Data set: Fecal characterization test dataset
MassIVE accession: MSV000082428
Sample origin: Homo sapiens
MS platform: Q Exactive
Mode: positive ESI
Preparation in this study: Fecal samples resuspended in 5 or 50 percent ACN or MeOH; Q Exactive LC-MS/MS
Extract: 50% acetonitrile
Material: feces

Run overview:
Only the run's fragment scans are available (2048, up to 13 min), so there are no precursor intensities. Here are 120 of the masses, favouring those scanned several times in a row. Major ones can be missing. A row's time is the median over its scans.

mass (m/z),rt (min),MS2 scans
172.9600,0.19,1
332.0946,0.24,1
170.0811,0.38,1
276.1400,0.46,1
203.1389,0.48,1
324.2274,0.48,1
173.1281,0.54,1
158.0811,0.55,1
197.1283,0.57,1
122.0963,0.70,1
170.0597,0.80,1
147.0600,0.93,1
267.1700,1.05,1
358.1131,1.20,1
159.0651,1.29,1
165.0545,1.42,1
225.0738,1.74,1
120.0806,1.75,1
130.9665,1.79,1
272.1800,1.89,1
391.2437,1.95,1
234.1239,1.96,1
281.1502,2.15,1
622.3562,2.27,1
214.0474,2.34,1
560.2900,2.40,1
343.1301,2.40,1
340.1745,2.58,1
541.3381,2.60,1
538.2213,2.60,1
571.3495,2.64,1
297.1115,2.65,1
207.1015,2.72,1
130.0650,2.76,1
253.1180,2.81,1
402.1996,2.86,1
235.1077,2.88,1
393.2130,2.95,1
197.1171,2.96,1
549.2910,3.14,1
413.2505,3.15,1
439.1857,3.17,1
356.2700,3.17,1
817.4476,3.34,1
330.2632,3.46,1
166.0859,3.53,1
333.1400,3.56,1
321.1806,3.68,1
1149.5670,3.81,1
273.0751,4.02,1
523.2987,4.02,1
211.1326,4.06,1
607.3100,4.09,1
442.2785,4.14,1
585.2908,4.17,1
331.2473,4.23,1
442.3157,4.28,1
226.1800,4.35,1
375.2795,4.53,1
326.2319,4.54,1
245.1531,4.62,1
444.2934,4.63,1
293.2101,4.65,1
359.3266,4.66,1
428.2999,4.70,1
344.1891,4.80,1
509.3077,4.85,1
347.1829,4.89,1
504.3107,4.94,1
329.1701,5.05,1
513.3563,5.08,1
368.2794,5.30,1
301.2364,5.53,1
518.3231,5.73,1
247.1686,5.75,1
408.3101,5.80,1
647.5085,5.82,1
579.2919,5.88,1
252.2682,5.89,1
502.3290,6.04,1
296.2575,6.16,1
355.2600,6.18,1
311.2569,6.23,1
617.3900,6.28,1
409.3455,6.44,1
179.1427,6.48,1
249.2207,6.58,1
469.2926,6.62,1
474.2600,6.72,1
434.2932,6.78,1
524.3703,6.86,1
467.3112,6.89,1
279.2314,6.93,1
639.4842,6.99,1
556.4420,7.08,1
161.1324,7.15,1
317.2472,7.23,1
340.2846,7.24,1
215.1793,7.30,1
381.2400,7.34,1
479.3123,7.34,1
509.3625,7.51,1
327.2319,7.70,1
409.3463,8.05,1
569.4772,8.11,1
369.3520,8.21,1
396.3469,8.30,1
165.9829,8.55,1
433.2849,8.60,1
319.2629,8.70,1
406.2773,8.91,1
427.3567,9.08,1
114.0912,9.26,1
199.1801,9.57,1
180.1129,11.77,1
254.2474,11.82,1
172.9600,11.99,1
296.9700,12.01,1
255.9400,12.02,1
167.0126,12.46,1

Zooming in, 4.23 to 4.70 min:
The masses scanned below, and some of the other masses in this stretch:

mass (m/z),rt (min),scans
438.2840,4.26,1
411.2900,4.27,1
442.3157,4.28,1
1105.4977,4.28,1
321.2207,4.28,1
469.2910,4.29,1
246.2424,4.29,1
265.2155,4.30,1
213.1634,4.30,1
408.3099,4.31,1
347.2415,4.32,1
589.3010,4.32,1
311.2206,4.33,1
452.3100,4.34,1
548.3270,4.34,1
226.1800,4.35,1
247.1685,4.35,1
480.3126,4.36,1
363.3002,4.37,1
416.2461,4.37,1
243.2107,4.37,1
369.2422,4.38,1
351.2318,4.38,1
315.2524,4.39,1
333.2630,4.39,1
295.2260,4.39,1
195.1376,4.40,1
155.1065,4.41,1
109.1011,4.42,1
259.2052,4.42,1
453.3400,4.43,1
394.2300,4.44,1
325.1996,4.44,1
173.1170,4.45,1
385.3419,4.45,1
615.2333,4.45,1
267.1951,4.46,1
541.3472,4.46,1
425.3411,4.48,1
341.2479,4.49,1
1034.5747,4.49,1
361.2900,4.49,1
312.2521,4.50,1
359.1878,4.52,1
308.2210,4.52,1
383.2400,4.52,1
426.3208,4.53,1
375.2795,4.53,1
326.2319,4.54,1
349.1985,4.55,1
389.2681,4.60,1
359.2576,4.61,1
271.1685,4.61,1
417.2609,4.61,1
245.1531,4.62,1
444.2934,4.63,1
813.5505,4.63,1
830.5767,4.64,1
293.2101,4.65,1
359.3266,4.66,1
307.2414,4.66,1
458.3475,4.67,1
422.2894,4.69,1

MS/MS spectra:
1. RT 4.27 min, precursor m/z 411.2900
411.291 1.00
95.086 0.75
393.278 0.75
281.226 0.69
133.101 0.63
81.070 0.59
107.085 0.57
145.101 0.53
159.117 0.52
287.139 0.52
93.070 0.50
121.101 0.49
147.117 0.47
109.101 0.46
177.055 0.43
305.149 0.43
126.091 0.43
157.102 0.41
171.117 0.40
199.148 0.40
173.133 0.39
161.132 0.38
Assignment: By mass alone: 173.133 C13H17+, 171.117 C13H15+, 161.132 C12H17+, 159.117 C12H15+, 157.102 C12H13+, 147.117 C11H15+, 145.101 C11H13+, 133.101 C10H13+, 126.091 C7H12NO+, 121.101 C9H13+, 109.101 C8H13+, 107.085 C8H11+, 95.086 C7H11+, 93.070 C7H9+, 81.070 C6H9+.

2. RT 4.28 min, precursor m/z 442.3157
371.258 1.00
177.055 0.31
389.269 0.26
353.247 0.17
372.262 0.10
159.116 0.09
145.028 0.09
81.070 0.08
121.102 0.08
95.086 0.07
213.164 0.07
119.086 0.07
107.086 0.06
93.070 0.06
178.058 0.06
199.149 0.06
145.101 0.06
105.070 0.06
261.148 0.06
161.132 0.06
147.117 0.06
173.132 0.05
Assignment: Tentatively alpha-Phocaecholic acid, CC(CC(O)C(=O)O)C1CCC2C3C(O)CC4CC(O)CCC4(C)C3CC(O)C12C or a related isomer (C24H40O6, [M+NH4]+). Confidence 0.51. Class: Steroids and steroid derivatives.
Candidates for C24H40O6 [M+NH4]+, with the chance of each:
- alpha-Phocaecholic acid, CC(CC(O)C(=O)O)C1CCC2C3C(O)CC4CC(O)CCC4(C)C3CC(O)C12C (30%)
- CC(CC(O)C(=O)O)C1CC(O)C2C3C(O)CC4CC(O)CCC4(C)C3CCC12C (11%)
- 1b,3a,7b-Trihydroxy-5b-cholanoic acid, CC12CCC3C(C(O)CC4CC(O)CC(O)C43C)C1CCC2C(O)CCCC(=O)O (8%)
- CC(CCC(=O)O)C1CCC2C3C(O)CC4CC(O)CCC4(CO)C3CC(O)C12C (4%)
- CC(CCC(=O)O)C1(O)CCC2C3C(O)CC4CC(O)CCC4(C)C3CC(O)C21C (3%)
- none of these (44%)
Fragment ions:
- 81.070 C6H9+
- 93.070 C7H9+
- 95.086 C7H11+
- 105.070 C8H9+
- 107.086 C8H11+
- 119.086 C9H11+
- 121.102 C9H13+
- 145.028 C9H5O2+
- 145.101 C11H13+
- 147.117 C11H15+
- 159.116 C12H15+
- 161.132 C12H17+
- 173.132 C13H17+
- 177.055 C10H9O3+
- 199.149 C15H19+
- 213.164 C16H21+
- 353.247 C24H33O2+
- 371.258 C24H35O3+
- 389.269 C24H37O4+ loss of 2 H2O + NH3

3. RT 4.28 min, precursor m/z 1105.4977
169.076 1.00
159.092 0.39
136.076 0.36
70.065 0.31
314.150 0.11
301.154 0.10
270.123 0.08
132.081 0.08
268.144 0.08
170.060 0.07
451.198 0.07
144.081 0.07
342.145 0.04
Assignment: By mass alone: 159.092 C10H11N2+, 144.081 C10H10N+, 136.076 C8H10NO+, 132.081 C9H10N+, 70.065 C4H8N+.

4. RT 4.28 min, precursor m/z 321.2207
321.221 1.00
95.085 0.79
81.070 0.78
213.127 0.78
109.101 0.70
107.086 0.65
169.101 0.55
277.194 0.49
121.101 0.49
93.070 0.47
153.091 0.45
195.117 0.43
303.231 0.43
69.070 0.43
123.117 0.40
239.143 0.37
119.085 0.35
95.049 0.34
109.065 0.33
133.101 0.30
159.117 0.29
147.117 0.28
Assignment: Best ion formula, uncertain: C23H29O+. This scan alone may not settle the call. Confidence 0.73.
Fragment ions:
- 69.070 C5H9+
- 81.070 C6H9+
- 93.070 C7H9+
- 95.049 C6H7O+
- 95.085 C7H11+
- 107.086 C8H11+
- 109.065 C7H9O+
- 109.101 C8H13+
- 119.085 C9H11+
- 121.101 C9H13+
- 123.117 C9H15+ loss of C14H14O
- 133.101 C10H13+ loss of C13H16O
- 147.117 C11H15+ loss of C12H14O
- 159.117 C12H15+ loss of C11H14O
- 169.101 C13H13+ loss of C10H16O
- 195.117 C15H15+ loss of C8H14O
- 213.127 C15H17O+ loss of C8H12
- 239.143 C17H19O+ loss of C6H10
- 321.221 C23H29O+ (precursor)

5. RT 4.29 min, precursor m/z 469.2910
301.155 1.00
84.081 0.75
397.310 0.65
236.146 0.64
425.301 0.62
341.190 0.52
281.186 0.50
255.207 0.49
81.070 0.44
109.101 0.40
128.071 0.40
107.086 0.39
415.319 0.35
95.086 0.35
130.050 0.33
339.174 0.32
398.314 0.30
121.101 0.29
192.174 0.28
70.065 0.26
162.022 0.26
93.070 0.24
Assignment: Mass differences fit CO2 to 425.301. By mass alone: 130.050 C5H8NO3+, 128.071 C6H10NO2+, 121.101 C9H13+, 109.101 C8H13+, 107.086 C8H11+, 95.086 C7H11+, 93.070 C7H9+, 84.081 C5H10N+, 81.070 C6H9+, 70.065 C4H8N+.

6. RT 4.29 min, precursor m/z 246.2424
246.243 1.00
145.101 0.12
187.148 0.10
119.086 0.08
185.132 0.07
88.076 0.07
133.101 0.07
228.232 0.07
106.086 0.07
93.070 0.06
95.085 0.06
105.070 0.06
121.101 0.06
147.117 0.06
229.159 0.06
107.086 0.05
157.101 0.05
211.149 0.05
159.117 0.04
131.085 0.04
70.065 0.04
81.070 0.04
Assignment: Best ion formula, uncertain: C14H32NO2+.

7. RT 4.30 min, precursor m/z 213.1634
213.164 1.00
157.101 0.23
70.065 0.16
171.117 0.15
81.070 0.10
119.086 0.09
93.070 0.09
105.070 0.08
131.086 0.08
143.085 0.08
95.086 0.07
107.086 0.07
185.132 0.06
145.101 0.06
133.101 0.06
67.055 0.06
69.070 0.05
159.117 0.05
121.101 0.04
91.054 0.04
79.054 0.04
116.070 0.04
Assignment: Mass differences fit C2H4 to 185.132, C3H6 to 171.117, C4H8 to 157.101, C5H8 to 145.101. By mass alone: 171.117 C13H15+, 159.117 C12H15+, 157.101 C12H13+, 145.101 C11H13+, 143.085 C11H11+, 133.101 C10H13+, 131.086 C10H11+, 121.101 C9H13+, 119.086 C9H11+, 107.086 C8H11+, 105.070 C8H9+, 95.086 C7H11+, 93.070 C7H9+, 91.054 C7H7+, 81.070 C6H9+, 79.054 C6H7+, 69.070 C5H9+, 67.055 C5H7+.

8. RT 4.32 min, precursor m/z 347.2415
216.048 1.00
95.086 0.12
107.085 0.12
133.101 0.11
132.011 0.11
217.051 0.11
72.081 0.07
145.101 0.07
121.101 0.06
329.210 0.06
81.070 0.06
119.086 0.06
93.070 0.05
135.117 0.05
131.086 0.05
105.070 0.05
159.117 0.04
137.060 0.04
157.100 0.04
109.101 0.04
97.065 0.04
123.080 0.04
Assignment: Best ion formula, uncertain: C18H35O6+. This scan alone may not settle the call. Much of the strong signal is not assigned to this ion.

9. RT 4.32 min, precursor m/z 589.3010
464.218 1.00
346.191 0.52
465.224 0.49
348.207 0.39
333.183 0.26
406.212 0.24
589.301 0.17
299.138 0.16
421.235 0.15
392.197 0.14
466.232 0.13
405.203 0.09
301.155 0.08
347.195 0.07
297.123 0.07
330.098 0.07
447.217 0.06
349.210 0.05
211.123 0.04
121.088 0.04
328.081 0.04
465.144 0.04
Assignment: C33H41N4O6+; most likely C33H40N4O6 as [M+H]+. No structure assigned. Confidence 0.84. Class: Tetrapyrroles and derivatives.
Candidates for C33H40N4O6 [M+H]+, with the chance of each:
- CC=C1C(=CC2=NC(=Cc3[nH]c(CC4NC(=O)C(CC)=C4C)c(C)c3CCC(=O)O)C(CCC(=O)O)=C2C)NC(=O)C1C (in silico) (10%)
- none of these (90%)
Fragment ions:
- 211.123 C14H15N2+
- 297.123 C17H17N2O3+
- 299.138 C17H19N2O3+
- 301.155 C17H21N2O3+
- 328.081 C17H14NO6+
- 330.098 C17H16NO6+
- 333.183 C21H23N3O+•
- 346.191 C22H24N3O+
- 348.207 C22H26N3O+
- 392.197 C23H26N3O3+ loss of C10H15NO3
- 405.203 C21H29N2O6+ loss of C12H12N2
- 406.212 C24H28N3O3+ loss of C9H13NO3
- 447.217 C28H31O5+ loss of C5H10N4O
- 464.218 C26H30N3O5+ loss of C7H11NO
- 465.224 C26H31N3O5+•
- 466.232 C26H32N3O5+ loss of C7H9NO
- 589.301 C33H41N4O6+ (precursor)

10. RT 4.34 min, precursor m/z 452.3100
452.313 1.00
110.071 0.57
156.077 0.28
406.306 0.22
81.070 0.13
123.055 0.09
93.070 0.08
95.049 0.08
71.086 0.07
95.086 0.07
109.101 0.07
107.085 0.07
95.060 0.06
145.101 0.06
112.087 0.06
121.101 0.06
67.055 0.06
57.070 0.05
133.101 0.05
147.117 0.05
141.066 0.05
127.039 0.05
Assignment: C24H42N3O5+; most likely C24H41N3O5 as [M+H]+. No structure assigned. This scan alone may not settle the call. Confidence 0.83.
Candidates for C24H41N3O5 [M+H]+, with the chance of each:
- O=C(O)CCCCCCCCCCCCCCCCC(=O)NC(Cc1cnc[nH]1)C(=O)O (in silico) (17%)
- none of these (83%)
Fragment ions:
- 57.070 C4H9+
- 67.055 C5H7+
- 71.086 C5H11+
- 81.070 C6H9+
- 93.070 C7H9+
- 95.049 C6H7O+
- 95.060 C5H7N2+
- 95.086 C7H11+
- 107.085 C8H11+
- 109.101 C8H13+
- 110.071 C5H8N3+
- 112.087 C5H10N3+
- 121.101 C9H13+
- 123.055 C6H7N2O+
- 127.039 C6H7O3+
- 133.101 C10H13+
- 141.066 C6H9N2O2+
- 145.101 C11H13+
- 147.117 C11H15+
- 156.077 C6H10N3O2+
- 406.306 C23H40N3O3+ loss of CH2O2
- 452.313 C24H42N3O5+ (precursor)

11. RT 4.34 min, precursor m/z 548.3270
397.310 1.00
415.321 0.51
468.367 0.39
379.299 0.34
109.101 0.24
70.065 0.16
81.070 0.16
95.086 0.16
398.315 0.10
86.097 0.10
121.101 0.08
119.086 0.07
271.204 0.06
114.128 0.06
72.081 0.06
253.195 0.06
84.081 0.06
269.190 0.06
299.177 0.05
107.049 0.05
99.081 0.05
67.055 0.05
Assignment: Composition C27H50NO8S+; not identified further.

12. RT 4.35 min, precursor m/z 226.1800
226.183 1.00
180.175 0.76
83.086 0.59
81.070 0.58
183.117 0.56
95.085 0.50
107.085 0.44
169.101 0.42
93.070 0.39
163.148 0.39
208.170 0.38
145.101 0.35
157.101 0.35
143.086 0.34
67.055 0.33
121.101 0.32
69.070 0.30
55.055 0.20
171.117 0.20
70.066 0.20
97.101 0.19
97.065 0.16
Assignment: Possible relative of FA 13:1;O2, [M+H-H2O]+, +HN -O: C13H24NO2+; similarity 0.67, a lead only. Ranked ion formulas (unconfirmed): C13H24NO2+ 0.87. If C13H24NO2+: fragment formulas: 208.170 C13H22NO+, 180.175 C12H22N+, 163.148 C12H19+, 145.101 C11H13+, 121.101 C9H13+, 107.085 C8H11+, 97.101 C7H13+, 97.065 C6H9O+, 95.085 C7H11+, 93.070 C7H9+, 83.086 C6H11+, 81.070 C6H9+, 70.066 C4H8N+, 69.070 C5H9+, 67.055 C5H7+, 55.055 C4H7+. Mass differences fit H2O to 208.170, CH2O2 to 180.175.

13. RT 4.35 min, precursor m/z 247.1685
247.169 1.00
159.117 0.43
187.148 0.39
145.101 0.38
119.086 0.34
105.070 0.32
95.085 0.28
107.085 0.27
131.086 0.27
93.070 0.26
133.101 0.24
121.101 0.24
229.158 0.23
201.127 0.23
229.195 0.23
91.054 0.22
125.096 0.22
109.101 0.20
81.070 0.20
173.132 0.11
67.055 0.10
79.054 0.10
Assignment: Mass differences fit H2O to 229.158, C2H6O to 201.127, C2H4O2 to 187.148. By mass alone: 173.132 C13H17+, 159.117 C12H15+, 145.101 C11H13+, 133.101 C10H13+, 131.086 C10H11+, 125.096 C8H13O+, 121.101 C9H13+, 119.086 C9H11+, 109.101 C8H13+, 107.085 C8H11+, 105.070 C8H9+, 95.085 C7H11+, 93.070 C7H9+, 91.054 C7H7+, 81.070 C6H9+, 79.054 C6H7+, 67.055 C5H7+.

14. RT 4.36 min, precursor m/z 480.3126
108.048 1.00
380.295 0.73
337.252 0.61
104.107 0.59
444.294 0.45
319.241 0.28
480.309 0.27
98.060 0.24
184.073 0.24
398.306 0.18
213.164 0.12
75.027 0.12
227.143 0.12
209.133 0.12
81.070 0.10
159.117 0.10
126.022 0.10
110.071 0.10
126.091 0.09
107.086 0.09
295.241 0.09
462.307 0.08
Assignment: Best ion formula, uncertain: C27H46NO4S+. Confidence 0.69. Class: Steroids and steroid derivatives.
Candidates, with the chance of each:
- CC(CCC(=O)NCCS(C)=O)C1CCC2C3C=CC4CC(O)CCC4(C)C3CC(O)C12C as [M+H]+ (in silico) (11%)
- CC(CCC(=O)NCCS(C)=O)C1CCC2C3C(O)CC4CC(O)CCC4(C)C3CC(O)C12C as [M+H-H2O]+ (5%)
- CC(CCC(=O)NCCS(C)=O)C1CCC2C3C(O)CC4CC(=O)CCC4(C)C3CCC12C as [M+H]+ (in silico) (4%)
- none of these (80%)
Fragment ions:
- 75.027 C3H7S+
- 81.070 C6H9+
- 98.060 C5H8NO+
- 104.107 C5H14NO+
- 107.086 C8H11+
- 108.048 C3H10NOS+
- 126.022 C2H8NO3S+
- 126.091 C7H12NO+
- 159.117 C12H15+
- 209.133 C16H17+
- 213.164 C16H21+
- 227.143 C16H19O+
- 295.241 C22H31+
- 319.241 C24H31+
- 337.252 C24H33O+
- 380.295 C26H38NO+
- 398.306 C26H40NO2+
- 444.294 C27H42NO2S+ loss of 2 H2O
- 480.309 C27H46NO4S+ (precursor)

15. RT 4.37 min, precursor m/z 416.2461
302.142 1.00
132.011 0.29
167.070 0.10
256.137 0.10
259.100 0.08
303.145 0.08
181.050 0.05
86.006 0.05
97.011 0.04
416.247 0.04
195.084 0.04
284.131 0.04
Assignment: Ranked ion formulas (unconfirmed): C21H38NO5S+ 0.81. Top candidate: [M+H]+ of C21H37NO5S. If C21H38NO5S+: assigned product ions: 302.142 C14H24NO4S+, 284.131 C14H22NO3S+, 259.100 C12H19O4S+, 256.137 C13H22NO2S+, 195.084 C11H15OS+, 181.050 C9H9O4+, 167.070 C9H11O3+, 132.011 C4H6NO2S+, 97.011 C5H5S+, 86.006 C3H4NS+.

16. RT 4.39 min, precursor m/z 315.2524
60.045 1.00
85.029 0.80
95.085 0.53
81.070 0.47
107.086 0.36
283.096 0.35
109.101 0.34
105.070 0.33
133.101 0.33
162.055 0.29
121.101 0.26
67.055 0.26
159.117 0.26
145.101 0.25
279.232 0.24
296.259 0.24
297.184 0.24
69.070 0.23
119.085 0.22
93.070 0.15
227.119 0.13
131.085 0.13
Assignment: C18H35O4+; most likely C18H34O4 as [M+H]+. No structure assigned. Confidence 0.83.
Fragment ions:
- 67.055 C5H7+
- 69.070 C5H9+
- 81.070 C6H9+
- 85.029 C4H5O2+
- 93.070 C7H9+
- 95.085 C7H11+
- 105.070 C8H9+
- 107.086 C8H11+
- 109.101 C8H13+
- 119.085 C9H11+
- 121.101 C9H13+
- 131.085 C10H11+
- 133.101 C10H13+
- 145.101 C11H13+
- 159.117 C12H15+
- 279.232 C18H31O2+ loss of 2 H2O

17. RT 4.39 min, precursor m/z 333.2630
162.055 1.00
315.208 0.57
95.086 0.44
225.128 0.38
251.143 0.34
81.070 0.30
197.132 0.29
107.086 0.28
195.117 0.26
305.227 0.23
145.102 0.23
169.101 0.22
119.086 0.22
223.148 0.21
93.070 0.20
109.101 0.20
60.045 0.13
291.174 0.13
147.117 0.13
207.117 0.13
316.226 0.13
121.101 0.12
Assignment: Composition C18H37O5+; not identified further. This ion alone may not settle the call.

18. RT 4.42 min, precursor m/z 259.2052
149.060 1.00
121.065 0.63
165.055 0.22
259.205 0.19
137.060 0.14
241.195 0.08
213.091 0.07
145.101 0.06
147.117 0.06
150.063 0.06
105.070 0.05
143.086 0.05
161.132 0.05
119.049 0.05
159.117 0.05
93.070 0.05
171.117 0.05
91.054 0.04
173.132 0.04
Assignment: Best ion formula, uncertain: C18H27O+. Much of the strong signal is not assigned to this ion.

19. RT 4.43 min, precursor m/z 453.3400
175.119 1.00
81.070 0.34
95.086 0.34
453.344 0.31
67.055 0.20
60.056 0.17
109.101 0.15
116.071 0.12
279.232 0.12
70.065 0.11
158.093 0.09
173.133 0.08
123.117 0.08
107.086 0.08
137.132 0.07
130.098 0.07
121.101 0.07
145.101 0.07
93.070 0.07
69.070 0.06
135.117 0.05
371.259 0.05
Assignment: By mass alone: 173.133 C13H17+, 158.093 C6H12N3O2+, 145.101 C11H13+, 137.132 C10H17+, 135.117 C10H15+, 130.098 C5H12N3O+, 123.117 C9H15+, 121.101 C9H13+, 116.071 C5H10NO2+, 109.101 C8H13+, 107.086 C8H11+, 95.086 C7H11+, 93.070 C7H9+, 81.070 C6H9+, 70.065 C4H8N+, 69.070 C5H9+, 67.055 C5H7+.

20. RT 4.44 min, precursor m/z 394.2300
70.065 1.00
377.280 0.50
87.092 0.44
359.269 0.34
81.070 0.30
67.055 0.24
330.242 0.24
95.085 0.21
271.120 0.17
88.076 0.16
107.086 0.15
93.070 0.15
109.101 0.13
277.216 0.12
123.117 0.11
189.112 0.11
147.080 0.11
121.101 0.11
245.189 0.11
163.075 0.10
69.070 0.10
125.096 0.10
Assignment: By mass alone: 125.096 C8H13O+, 123.117 C9H15+, 121.101 C9H13+, 109.101 C8H13+, 107.086 C8H11+, 95.085 C7H11+, 93.070 C7H9+, 88.076 C4H10NO+, 87.092 C4H11N2+, 81.070 C6H9+, 70.065 C4H8N+, 69.070 C5H9+, 67.055 C5H7+.

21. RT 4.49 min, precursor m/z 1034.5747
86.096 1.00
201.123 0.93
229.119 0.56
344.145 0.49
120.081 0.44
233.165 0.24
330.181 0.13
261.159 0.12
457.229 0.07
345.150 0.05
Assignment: Best ion formula, uncertain: C49H80N9O15+. Confidence 0.59.
Fragment ions:
- 86.096 C5H12N+
- 120.081 C8H10N+
- 201.123 C9H17N2O3+
- 229.119 C10H17N2O4+
- 233.165 C14H21N2O+
- 261.159 C15H21N2O2+
- 330.181 C18H24N3O3+

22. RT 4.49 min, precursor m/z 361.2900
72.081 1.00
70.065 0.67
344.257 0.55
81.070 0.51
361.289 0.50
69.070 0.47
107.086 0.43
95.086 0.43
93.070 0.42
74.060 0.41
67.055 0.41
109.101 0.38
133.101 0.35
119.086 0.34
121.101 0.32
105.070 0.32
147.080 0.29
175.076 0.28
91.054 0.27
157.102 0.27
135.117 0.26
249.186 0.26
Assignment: By mass alone: 157.102 C12H13+, 135.117 C10H15+, 133.101 C10H13+, 121.101 C9H13+, 119.086 C9H11+, 109.101 C8H13+, 107.086 C8H11+, 105.070 C8H9+, 95.086 C7H11+, 93.070 C7H9+, 91.054 C7H7+, 81.070 C6H9+, 74.060 C3H8NO+, 72.081 C4H10N+, 70.065 C4H8N+, 69.070 C5H9+, 67.055 C5H7+.

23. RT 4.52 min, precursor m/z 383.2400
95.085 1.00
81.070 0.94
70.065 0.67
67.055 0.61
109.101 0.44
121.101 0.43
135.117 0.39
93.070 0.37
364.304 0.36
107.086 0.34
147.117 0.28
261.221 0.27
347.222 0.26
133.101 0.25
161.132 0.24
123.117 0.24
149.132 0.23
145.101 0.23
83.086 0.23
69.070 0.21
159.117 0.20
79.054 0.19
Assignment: By mass alone: 161.132 C12H17+, 159.117 C12H15+, 149.132 C11H17+, 147.117 C11H15+, 145.101 C11H13+, 135.117 C10H15+, 133.101 C10H13+, 123.117 C9H15+, 121.101 C9H13+, 109.101 C8H13+, 107.086 C8H11+, 95.085 C7H11+, 93.070 C7H9+, 83.086 C6H11+, 81.070 C6H9+, 79.054 C6H7+, 70.065 C4H8N+, 69.070 C5H9+, 67.055 C5H7+.

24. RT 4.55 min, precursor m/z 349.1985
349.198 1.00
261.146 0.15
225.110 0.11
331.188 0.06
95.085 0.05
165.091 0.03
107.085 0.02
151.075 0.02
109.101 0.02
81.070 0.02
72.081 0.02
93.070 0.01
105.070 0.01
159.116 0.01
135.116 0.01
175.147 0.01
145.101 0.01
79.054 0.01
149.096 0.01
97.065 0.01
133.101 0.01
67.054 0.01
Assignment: C18H30NaO5+; most likely C18H30O5 as [M+Na]+. No structure assigned. This scan alone may not settle the call. Confidence 0.88.
Fragment ions:
- 67.054 C5H7+
- 79.054 C6H7+
- 81.070 C6H9+
- 93.070 C7H9+
- 95.085 C7H11+
- 97.065 C6H9O+
- 105.070 C8H9+
- 107.085 C8H11+
- 109.101 C8H13+
- 133.101 C10H13+
- 135.116 C10H15+
- 145.101 C11H13+
- 149.096 C10H13O+
- 151.075 C9H11O2+ loss of C9H19NaO3
- 159.116 C12H15+
- 165.091 C10H13O2+ loss of C8H17NaO3
- 225.110 C10H18NaO4+ loss of C8H12O
- 261.146 C14H22NaO3+ loss of C4H8O2
- 331.188 C18H28NaO4+ loss of H2O
- 349.198 C18H30NaO5+ (precursor)

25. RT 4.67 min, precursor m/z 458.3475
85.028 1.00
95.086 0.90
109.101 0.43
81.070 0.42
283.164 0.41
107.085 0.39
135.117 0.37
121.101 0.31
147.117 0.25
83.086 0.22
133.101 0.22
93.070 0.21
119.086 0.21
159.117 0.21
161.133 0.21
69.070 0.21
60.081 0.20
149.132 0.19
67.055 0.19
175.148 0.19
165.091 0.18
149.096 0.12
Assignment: CAR 18:1;O2, C25H47NO6, [M+H]+; acylcarnitine by its class-specific fragments.
Fragment ions:
- 60.081 C3H10N+
- 67.055 C5H7+
- 69.070 C5H9+
- 81.070 C6H9+
- 83.086 C6H11+
- 85.028 C4H5O2+
- 93.070 C7H9+
- 95.086 C7H11+
- 107.085 C8H11+
- 109.101 C8H13+
- 119.086 C9H11+
- 121.101 C9H13+
- 133.101 C10H13+
- 135.117 C10H15+
- 147.117 C11H15+
- 149.096 C10H13O+
- 149.132 C11H17+
- 159.117 C12H15+
- 161.133 C12H17+
- 165.091 C10H13O2+
- 175.148 C13H19+

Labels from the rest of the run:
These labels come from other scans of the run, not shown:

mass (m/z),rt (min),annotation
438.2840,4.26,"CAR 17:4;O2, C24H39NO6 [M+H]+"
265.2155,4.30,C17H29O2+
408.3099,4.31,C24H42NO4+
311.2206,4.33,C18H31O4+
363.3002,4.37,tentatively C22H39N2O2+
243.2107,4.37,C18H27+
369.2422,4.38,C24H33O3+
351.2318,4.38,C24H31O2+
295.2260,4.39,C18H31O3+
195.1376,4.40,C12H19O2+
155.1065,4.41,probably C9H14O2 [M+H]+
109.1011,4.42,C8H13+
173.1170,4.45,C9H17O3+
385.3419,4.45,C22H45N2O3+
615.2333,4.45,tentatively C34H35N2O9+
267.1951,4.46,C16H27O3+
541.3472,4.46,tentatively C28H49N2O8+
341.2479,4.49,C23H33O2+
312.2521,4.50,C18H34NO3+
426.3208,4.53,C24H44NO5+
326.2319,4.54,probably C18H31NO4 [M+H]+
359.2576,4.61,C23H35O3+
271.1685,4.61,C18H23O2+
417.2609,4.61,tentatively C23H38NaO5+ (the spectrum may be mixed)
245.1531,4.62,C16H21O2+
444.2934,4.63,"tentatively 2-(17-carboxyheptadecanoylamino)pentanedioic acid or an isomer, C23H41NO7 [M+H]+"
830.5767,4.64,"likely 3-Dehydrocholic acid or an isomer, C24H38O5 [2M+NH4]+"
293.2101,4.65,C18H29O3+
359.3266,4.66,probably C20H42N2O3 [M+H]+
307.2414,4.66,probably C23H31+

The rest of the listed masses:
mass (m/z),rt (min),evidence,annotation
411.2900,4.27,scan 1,unknown
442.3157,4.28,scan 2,"tentatively alpha-Phocaecholic acid or an isomer, C24H40O6 [M+NH4]+"
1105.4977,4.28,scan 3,unknown
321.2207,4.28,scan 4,tentatively C23H29O+
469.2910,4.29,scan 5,unknown
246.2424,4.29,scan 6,tentatively C14H32NO2+
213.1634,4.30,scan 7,unknown
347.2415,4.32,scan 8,tentatively C18H35O6+ (the spectrum may be mixed)
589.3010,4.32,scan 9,probably C33H40N4O6 [M+H]+
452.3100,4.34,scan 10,probably C24H41N3O5 [M+H]+
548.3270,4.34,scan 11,probably C27H50NO8S+
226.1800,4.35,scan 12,unknown
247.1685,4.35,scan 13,unknown
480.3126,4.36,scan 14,tentatively C27H46NO4S+
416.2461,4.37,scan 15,unknown
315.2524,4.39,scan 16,probably C18H34O4 [M+H]+
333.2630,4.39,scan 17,probably C18H37O5+
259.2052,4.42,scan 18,tentatively C18H27O+ (the spectrum may be mixed)
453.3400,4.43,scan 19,unknown
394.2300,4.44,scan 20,unknown
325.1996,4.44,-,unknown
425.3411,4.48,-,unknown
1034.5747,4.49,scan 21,tentatively C49H80N9O15+
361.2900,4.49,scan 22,unknown
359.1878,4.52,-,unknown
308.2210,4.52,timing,probably [M+H-H2O]+ of the molecule that gives 326.2319 (C18H31NO4)
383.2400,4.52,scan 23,unknown
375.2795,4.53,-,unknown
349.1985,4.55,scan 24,probably C18H30O5 [M+Na]+
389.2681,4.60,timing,probably [M+H-H2O]+ of the molecule that gives 830.5767 (likely 3-Dehydrocholic acid or an isomer)
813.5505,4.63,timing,probably [2M+H]+ of the molecule that gives 830.5767 (likely 3-Dehydrocholic acid or an isomer)
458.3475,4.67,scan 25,"CAR 18:1;O2, C25H47NO6 [M+H]+"
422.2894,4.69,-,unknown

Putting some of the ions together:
- At 4.54 min, 2 masses probably come from one molecule, C18H31NO4: 326.2319 [M+H]+ and 308.2210 [M+H-H2O]+.
- At 4.64 min, 3 masses probably come from one molecule, likely 3-Dehydrocholic acid or an isomer (C24H38O5): 830.5767 [2M+NH4]+, 389.2681 [M+H-H2O]+ and 813.5505 [2M+H]+.